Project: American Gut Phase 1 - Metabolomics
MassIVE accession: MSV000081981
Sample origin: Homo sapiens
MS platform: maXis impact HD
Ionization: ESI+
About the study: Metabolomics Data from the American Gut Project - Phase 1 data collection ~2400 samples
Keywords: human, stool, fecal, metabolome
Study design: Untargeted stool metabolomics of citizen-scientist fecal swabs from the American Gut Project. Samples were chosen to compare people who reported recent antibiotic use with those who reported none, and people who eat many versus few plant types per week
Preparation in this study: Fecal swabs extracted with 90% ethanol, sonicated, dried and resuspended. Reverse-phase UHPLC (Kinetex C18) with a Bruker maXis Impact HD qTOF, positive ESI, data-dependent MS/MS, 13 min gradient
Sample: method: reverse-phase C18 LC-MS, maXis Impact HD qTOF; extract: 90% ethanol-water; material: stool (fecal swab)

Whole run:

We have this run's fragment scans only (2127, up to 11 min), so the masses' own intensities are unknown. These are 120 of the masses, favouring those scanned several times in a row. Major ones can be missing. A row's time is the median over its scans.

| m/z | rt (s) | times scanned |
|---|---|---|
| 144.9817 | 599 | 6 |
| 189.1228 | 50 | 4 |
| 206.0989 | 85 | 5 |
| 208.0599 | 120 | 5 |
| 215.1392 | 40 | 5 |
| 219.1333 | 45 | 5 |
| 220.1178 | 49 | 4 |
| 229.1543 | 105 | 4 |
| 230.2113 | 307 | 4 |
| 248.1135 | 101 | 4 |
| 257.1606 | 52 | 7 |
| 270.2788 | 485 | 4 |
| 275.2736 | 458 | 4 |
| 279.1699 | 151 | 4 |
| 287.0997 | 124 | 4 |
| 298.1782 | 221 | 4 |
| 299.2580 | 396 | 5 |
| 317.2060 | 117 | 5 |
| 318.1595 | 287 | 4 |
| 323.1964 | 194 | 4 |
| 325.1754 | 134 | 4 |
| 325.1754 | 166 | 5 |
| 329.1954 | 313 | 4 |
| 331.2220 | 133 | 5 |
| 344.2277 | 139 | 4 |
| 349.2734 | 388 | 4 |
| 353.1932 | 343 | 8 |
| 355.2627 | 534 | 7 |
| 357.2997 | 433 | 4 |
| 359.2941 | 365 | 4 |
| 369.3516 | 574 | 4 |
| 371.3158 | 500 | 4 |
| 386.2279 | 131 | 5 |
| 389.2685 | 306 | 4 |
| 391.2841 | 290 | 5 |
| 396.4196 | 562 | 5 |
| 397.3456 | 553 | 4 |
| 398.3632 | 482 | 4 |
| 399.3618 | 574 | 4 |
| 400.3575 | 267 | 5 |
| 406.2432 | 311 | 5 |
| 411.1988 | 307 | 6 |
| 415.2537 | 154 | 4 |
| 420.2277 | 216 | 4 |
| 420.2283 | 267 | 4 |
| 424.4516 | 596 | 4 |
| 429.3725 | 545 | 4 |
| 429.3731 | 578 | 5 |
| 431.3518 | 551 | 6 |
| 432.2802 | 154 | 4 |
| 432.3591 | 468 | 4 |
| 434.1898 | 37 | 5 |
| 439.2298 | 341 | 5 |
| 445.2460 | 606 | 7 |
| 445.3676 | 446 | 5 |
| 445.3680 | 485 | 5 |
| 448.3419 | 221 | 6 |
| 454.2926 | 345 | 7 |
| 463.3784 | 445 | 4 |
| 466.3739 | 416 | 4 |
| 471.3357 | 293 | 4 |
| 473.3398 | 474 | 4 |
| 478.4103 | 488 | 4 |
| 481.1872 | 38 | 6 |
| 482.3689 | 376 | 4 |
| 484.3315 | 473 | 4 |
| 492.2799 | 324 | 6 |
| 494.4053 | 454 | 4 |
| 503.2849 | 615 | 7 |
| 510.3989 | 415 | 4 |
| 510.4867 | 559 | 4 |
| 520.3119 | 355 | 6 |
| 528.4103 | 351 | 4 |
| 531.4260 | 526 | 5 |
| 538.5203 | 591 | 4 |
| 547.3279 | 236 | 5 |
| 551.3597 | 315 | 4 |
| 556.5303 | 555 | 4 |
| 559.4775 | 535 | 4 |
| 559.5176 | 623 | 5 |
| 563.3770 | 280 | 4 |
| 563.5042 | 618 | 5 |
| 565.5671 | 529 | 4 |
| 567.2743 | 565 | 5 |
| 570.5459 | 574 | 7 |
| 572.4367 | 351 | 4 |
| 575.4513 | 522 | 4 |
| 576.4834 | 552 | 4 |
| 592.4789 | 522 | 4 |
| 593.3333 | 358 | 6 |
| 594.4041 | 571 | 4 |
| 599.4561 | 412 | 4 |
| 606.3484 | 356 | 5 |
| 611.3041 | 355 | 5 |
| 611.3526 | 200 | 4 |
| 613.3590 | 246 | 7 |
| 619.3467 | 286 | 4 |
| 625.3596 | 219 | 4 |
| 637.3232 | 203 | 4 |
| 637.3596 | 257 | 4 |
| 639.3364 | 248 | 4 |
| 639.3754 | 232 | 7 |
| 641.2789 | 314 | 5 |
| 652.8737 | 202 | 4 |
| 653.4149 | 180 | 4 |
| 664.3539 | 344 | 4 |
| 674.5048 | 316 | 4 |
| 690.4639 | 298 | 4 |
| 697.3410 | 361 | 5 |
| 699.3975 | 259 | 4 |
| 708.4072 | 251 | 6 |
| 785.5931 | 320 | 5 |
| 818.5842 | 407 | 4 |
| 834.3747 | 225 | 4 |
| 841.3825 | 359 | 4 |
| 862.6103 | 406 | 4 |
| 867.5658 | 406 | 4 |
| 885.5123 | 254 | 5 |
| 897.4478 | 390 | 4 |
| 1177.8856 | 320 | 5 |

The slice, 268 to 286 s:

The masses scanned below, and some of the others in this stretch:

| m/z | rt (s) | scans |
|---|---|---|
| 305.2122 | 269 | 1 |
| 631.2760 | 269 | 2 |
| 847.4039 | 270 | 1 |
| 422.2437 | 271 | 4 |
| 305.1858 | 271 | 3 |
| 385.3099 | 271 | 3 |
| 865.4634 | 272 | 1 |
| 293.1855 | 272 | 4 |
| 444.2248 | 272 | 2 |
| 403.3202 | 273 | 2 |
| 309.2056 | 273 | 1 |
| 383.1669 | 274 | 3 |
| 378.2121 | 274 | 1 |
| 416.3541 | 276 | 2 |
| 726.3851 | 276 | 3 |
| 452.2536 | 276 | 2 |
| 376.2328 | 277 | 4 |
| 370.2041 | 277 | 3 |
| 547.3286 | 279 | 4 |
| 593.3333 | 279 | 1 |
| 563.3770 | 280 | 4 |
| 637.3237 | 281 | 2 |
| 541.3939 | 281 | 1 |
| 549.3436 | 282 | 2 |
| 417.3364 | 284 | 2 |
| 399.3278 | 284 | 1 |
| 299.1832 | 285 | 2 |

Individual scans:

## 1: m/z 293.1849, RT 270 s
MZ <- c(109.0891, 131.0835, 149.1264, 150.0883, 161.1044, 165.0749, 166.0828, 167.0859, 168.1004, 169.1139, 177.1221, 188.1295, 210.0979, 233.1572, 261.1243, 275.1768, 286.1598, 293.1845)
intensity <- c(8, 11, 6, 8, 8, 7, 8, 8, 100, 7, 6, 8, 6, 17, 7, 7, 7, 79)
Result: Best ion formula, uncertain: C16H25N2O3+.
Annotated peaks: 167.0859 C13H11+ | 168.1004 C9H14NO2+ | 177.1221 C7H17N2O3+ | 293.1845 C16H25N2O3+ precursor

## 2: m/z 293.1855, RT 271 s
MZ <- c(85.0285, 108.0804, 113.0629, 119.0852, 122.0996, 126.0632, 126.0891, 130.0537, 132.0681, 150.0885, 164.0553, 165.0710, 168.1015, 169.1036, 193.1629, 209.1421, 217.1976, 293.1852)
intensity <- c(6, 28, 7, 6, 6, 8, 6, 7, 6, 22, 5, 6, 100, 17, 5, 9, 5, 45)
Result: Likely formula C16H24N2O3 ([M+H]+, ion C16H25N2O3+).
Annotated peaks: 85.0285 C4H5O2+ | 108.0804 C7H10N+ | 119.0852 C9H11+ | 168.1015 C9H14NO2+ | 293.1852 C16H25N2O3+ precursor

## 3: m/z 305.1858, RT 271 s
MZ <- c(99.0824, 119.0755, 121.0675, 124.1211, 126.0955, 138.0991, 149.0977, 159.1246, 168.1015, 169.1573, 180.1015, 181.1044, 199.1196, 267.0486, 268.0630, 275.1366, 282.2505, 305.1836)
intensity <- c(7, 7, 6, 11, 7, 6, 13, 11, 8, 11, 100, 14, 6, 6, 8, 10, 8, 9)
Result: Likely formula C17H24N2O3 ([M+H]+, ion C17H25N2O3+).
Annotated peaks: 168.1015 C9H14NO2+ | 169.1573 C11H21O+ | 180.1015 C10H14NO2+ | 275.1366 C15H19N2O3+ (loss of C2H6) | 305.1836 C17H25N2O3+ precursor

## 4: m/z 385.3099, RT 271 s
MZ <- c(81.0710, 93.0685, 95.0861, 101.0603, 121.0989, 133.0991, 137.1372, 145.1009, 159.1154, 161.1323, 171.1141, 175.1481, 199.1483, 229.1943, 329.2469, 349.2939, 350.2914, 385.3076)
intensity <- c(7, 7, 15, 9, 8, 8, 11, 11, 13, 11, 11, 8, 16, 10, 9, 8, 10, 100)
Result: Best ion formula, uncertain: C26H41O2+.

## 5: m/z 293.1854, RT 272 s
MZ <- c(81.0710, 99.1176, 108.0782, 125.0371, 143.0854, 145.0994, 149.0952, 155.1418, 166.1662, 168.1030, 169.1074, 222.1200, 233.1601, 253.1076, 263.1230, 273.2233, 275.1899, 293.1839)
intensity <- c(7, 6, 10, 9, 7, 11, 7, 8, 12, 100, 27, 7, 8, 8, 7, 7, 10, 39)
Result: Best ion formula, uncertain: C16H25N2O3+.

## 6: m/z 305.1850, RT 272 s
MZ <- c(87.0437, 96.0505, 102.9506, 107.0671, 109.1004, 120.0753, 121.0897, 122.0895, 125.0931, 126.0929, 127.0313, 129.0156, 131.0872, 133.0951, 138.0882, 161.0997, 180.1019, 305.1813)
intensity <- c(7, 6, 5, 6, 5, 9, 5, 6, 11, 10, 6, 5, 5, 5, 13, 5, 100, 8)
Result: Best ion formula, uncertain: C17H25N2O3+.
Annotated peaks: 87.0437 C4H7O2+ | 109.1004 C8H13+ | 180.1019 C10H14NO2+

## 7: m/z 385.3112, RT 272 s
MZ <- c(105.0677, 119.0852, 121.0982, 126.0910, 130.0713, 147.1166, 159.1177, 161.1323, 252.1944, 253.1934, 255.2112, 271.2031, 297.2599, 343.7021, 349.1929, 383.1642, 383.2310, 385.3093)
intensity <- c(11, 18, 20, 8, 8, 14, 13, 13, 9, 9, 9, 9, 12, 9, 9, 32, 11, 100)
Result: Best ion formula, uncertain: C26H41O2+. A better scan would help confirm this.

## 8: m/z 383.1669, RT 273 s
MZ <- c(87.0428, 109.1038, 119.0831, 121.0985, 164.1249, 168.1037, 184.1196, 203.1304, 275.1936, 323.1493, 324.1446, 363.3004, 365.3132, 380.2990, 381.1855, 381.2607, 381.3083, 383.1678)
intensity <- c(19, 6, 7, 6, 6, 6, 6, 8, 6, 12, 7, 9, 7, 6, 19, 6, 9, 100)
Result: Best ion formula, uncertain: C17H28NaO8+. A better scan would help confirm this.

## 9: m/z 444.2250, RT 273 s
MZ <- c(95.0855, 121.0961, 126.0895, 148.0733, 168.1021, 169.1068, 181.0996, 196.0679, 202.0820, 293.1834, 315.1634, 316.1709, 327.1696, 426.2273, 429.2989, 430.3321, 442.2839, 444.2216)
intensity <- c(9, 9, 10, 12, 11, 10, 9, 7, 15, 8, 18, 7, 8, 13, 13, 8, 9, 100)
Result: Ion formula C25H31N3NaO3+; adduct and structure open. Another ion of the same compound would help confirm this.

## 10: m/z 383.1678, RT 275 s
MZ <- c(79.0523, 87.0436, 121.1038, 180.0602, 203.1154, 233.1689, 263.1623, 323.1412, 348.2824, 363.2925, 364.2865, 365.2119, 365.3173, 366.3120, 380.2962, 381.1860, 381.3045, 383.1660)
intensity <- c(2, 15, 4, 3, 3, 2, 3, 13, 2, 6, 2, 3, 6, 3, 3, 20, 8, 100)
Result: Best ion formula, uncertain: C17H28NaO8+. A better scan would help confirm this.

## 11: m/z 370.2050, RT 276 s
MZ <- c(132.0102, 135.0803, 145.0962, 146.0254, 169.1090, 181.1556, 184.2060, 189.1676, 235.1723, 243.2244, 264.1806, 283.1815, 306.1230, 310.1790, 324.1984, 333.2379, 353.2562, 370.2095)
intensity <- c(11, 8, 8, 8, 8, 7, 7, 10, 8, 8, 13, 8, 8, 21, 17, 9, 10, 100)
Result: Neutral losses: CH2O2 to 324.1984. Small ions: 145.0962 C6H13N2O2+, 135.0803 C9H11O+. No formula scored well. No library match.

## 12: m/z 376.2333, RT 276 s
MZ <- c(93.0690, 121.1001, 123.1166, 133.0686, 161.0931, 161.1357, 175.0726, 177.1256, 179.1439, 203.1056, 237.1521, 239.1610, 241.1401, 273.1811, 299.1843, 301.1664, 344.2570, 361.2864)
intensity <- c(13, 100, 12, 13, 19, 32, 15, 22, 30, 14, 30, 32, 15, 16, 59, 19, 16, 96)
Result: Ion formula C18H34NO7+; adduct and structure open. A better scan would help confirm this. Some main peaks are unassigned, so the spectrum may be mixed.

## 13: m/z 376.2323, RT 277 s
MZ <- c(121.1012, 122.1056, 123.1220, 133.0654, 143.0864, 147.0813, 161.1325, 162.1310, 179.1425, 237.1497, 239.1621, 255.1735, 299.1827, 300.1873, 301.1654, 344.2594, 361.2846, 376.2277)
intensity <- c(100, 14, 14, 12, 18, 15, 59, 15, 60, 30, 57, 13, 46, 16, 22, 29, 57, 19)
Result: Likely formula C18H30O7 ([M+NH4]+, ion C18H34NO7+). A better scan would help confirm this.
Annotated peaks: 121.1012 C9H13+ | 161.1325 C12H17+ | 179.1425 C12H19O+ | 239.1621 C14H23O3+ | 299.1827 C16H27O5+ (loss of C2H7NO2) | 301.1654 C15H25O6+ (loss of C3H9NO) | 376.2277 C18H34NO7+ precursor

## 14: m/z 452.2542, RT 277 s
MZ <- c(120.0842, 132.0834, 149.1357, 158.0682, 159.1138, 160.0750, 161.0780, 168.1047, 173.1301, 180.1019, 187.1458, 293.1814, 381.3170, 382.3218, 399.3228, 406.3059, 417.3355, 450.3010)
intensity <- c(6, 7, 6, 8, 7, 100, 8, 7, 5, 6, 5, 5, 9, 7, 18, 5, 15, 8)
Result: Likely formula C26H33N3O4 ([M+H]+, ion C26H34N3O4+).
Annotated peaks: 160.0750 C10H10NO+ | 180.1019 C10H14NO2+

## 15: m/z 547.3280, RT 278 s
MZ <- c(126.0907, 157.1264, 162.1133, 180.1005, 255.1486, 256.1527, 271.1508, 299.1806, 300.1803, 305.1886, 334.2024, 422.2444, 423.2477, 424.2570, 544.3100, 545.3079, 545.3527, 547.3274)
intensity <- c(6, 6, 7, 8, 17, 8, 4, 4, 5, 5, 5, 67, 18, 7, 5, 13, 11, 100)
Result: Likely formula C32H42N4O4 ([M+H]+, ion C32H43N4O4+). A better scan would help confirm this.
Annotated peaks: 126.0907 C7H12NO+ | 180.1005 C10H14NO2+ | 255.1486 C16H19N2O+ | 256.1527 C13H22NO4+ | 305.1886 C22H25O+ | 424.2570 C25H34N3O3+ | 547.3274 C32H43N4O4+ precursor

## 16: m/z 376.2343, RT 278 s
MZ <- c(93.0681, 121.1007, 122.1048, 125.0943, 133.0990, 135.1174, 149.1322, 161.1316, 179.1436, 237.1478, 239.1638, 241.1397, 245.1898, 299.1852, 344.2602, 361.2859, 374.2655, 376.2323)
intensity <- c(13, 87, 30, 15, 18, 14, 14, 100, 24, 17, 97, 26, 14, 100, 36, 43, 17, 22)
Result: Likely formula C18H30O7 ([M+NH4]+, ion C18H34NO7+). A better scan would help confirm this.
Annotated peaks: 121.1007 C9H13+ | 135.1174 C10H15+ | 149.1322 C11H17+ | 161.1316 C12H17+ | 239.1638 C14H23O3+ | 245.1898 C17H25O+ | 299.1852 C16H27O5+ (loss of C2H7NO2) | 376.2323 C18H34NO7+ precursor

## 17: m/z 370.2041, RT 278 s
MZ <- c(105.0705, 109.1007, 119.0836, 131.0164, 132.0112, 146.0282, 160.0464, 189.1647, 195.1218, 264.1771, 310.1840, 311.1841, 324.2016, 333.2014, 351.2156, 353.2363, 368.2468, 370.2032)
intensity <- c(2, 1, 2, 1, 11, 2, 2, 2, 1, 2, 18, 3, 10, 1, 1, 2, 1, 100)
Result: Best ion formula, uncertain: C19H32NO4S+. A better scan would help confirm this.
Annotated peaks: 105.0705 C8H9+ | 109.1007 C8H13+ | 131.0164 C5H7O2S+ | 132.0112 C4H6NO2S+ | 264.1771 C16H26NS+ | 310.1840 C17H28NO2S+ (loss of C2H4O2) | 370.2032 C19H32NO4S+ precursor

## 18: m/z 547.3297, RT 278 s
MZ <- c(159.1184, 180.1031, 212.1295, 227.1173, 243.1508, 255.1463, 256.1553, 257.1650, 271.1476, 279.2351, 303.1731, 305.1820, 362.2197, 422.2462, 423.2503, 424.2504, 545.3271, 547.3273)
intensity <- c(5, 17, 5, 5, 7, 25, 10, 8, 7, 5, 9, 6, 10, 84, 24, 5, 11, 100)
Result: Best ion formula, uncertain: C32H43N4O4+. A better scan would help confirm this.
Annotated peaks: 227.1173 C14H15N2O+ | 255.1463 C13H21NO4+• | 256.1553 C16H20N2O+• | 257.1650 C16H21N2O+ | 271.1476 C21H19+ | 303.1731 C22H23O+ | 362.2197 C23H28N3O+ | 422.2462 C30H32NO+ | 547.3273 C32H43N4O4+ precursor

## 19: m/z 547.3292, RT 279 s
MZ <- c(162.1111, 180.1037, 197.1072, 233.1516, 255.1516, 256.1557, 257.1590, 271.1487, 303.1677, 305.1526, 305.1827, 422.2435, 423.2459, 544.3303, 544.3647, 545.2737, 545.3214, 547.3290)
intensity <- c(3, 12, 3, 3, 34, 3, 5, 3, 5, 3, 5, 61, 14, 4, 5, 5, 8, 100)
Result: Best ion formula, uncertain: C32H43N4O4+. A better scan would help confirm this.

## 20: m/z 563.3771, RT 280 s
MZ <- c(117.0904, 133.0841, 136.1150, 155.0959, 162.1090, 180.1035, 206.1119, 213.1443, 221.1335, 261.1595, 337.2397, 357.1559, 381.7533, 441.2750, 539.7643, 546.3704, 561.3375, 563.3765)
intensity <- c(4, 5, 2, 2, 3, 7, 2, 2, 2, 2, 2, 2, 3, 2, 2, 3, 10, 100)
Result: Ion formula C27H56NaO10+; adduct and structure open. Another ion of the same compound would help confirm this.

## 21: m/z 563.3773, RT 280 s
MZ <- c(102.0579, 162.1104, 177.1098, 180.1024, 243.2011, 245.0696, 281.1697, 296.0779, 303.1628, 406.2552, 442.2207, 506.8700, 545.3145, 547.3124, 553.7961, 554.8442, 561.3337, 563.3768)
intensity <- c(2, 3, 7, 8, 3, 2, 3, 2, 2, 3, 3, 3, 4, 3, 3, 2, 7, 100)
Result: Best ion formula, uncertain: C27H56NaO10+. Another ion of the same compound would help confirm this.

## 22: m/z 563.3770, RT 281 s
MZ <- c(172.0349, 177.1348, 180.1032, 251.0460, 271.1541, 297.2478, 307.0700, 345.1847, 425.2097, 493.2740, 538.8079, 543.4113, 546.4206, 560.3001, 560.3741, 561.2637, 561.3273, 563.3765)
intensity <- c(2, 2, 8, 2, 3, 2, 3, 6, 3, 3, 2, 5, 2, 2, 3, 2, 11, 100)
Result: Ion formula C27H56NaO10+; adduct and structure open. Another ion of the same compound would help confirm this.

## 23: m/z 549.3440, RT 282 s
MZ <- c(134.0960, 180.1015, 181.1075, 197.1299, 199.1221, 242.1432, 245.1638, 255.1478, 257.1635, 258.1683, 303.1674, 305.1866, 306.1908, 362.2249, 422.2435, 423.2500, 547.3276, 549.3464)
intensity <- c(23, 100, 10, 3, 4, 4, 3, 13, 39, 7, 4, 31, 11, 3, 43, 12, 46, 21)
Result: Best ion formula, uncertain: C32H45N4O4+.
Annotated peaks: 134.0960 C9H12N+ | 180.1015 C10H14NO2+ | 255.1478 C16H19N2O+ | 257.1635 C16H21N2O+ | 305.1866 C17H25N2O3+ | 422.2435 C25H32N3O3+ | 549.3464 C32H45N4O4+ precursor

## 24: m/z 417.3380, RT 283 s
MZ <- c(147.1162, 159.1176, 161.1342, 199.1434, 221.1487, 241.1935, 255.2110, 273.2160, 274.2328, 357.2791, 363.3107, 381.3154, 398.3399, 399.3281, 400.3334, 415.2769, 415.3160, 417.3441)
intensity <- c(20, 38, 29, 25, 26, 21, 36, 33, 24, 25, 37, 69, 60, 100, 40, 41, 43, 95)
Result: Best ion formula, uncertain: C27H45O3+. A better scan would help confirm this.

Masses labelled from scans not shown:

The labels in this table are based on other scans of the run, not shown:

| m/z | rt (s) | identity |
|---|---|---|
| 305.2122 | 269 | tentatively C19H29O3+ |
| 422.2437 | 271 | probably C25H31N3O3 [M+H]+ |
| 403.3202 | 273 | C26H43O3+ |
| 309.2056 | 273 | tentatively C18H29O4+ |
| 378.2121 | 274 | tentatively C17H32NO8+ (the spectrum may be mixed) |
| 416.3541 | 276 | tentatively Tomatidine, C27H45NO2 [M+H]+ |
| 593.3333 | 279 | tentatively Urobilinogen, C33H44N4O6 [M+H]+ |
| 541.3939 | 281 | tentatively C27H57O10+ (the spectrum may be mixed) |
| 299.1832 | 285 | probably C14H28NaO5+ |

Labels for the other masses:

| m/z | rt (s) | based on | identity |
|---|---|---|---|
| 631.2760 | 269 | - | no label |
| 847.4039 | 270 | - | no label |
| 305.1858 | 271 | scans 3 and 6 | probably C17H24N2O3 [M+H]+ |
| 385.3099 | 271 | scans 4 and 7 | tentatively C26H41O2+ |
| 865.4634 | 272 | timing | probably [2M+Na]+ of the molecule that gives 422.2437 (C25H31N3O3) |
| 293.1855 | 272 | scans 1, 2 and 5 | probably C16H24N2O3 [M+H]+ |
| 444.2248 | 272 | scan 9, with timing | probably [M+Na]+ of the molecule that gives 422.2437 (C25H31N3O3) |
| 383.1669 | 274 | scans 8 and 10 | tentatively C17H28NaO8+ |
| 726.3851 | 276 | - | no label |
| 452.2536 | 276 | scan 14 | probably C26H33N3O4 [M+H]+ |
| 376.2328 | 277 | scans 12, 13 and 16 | probably C18H30O7 [M+NH4]+ |
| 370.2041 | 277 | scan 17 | tentatively C19H32NO4S+ |
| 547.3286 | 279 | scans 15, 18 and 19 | probably C32H42N4O4 [M+H]+ |
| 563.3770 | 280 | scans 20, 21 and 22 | probably C27H56NaO10+ |
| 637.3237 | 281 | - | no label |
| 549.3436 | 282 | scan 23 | tentatively C32H45N4O4+ |
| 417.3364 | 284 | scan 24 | tentatively C27H45O3+ |
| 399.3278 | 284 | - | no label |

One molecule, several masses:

- At 271 s, 3 masses probably come from one molecule, C25H31N3O3: 422.2437 [M+H]+, 444.2248 [M+Na]+ and 865.4634 [2M+Na]+.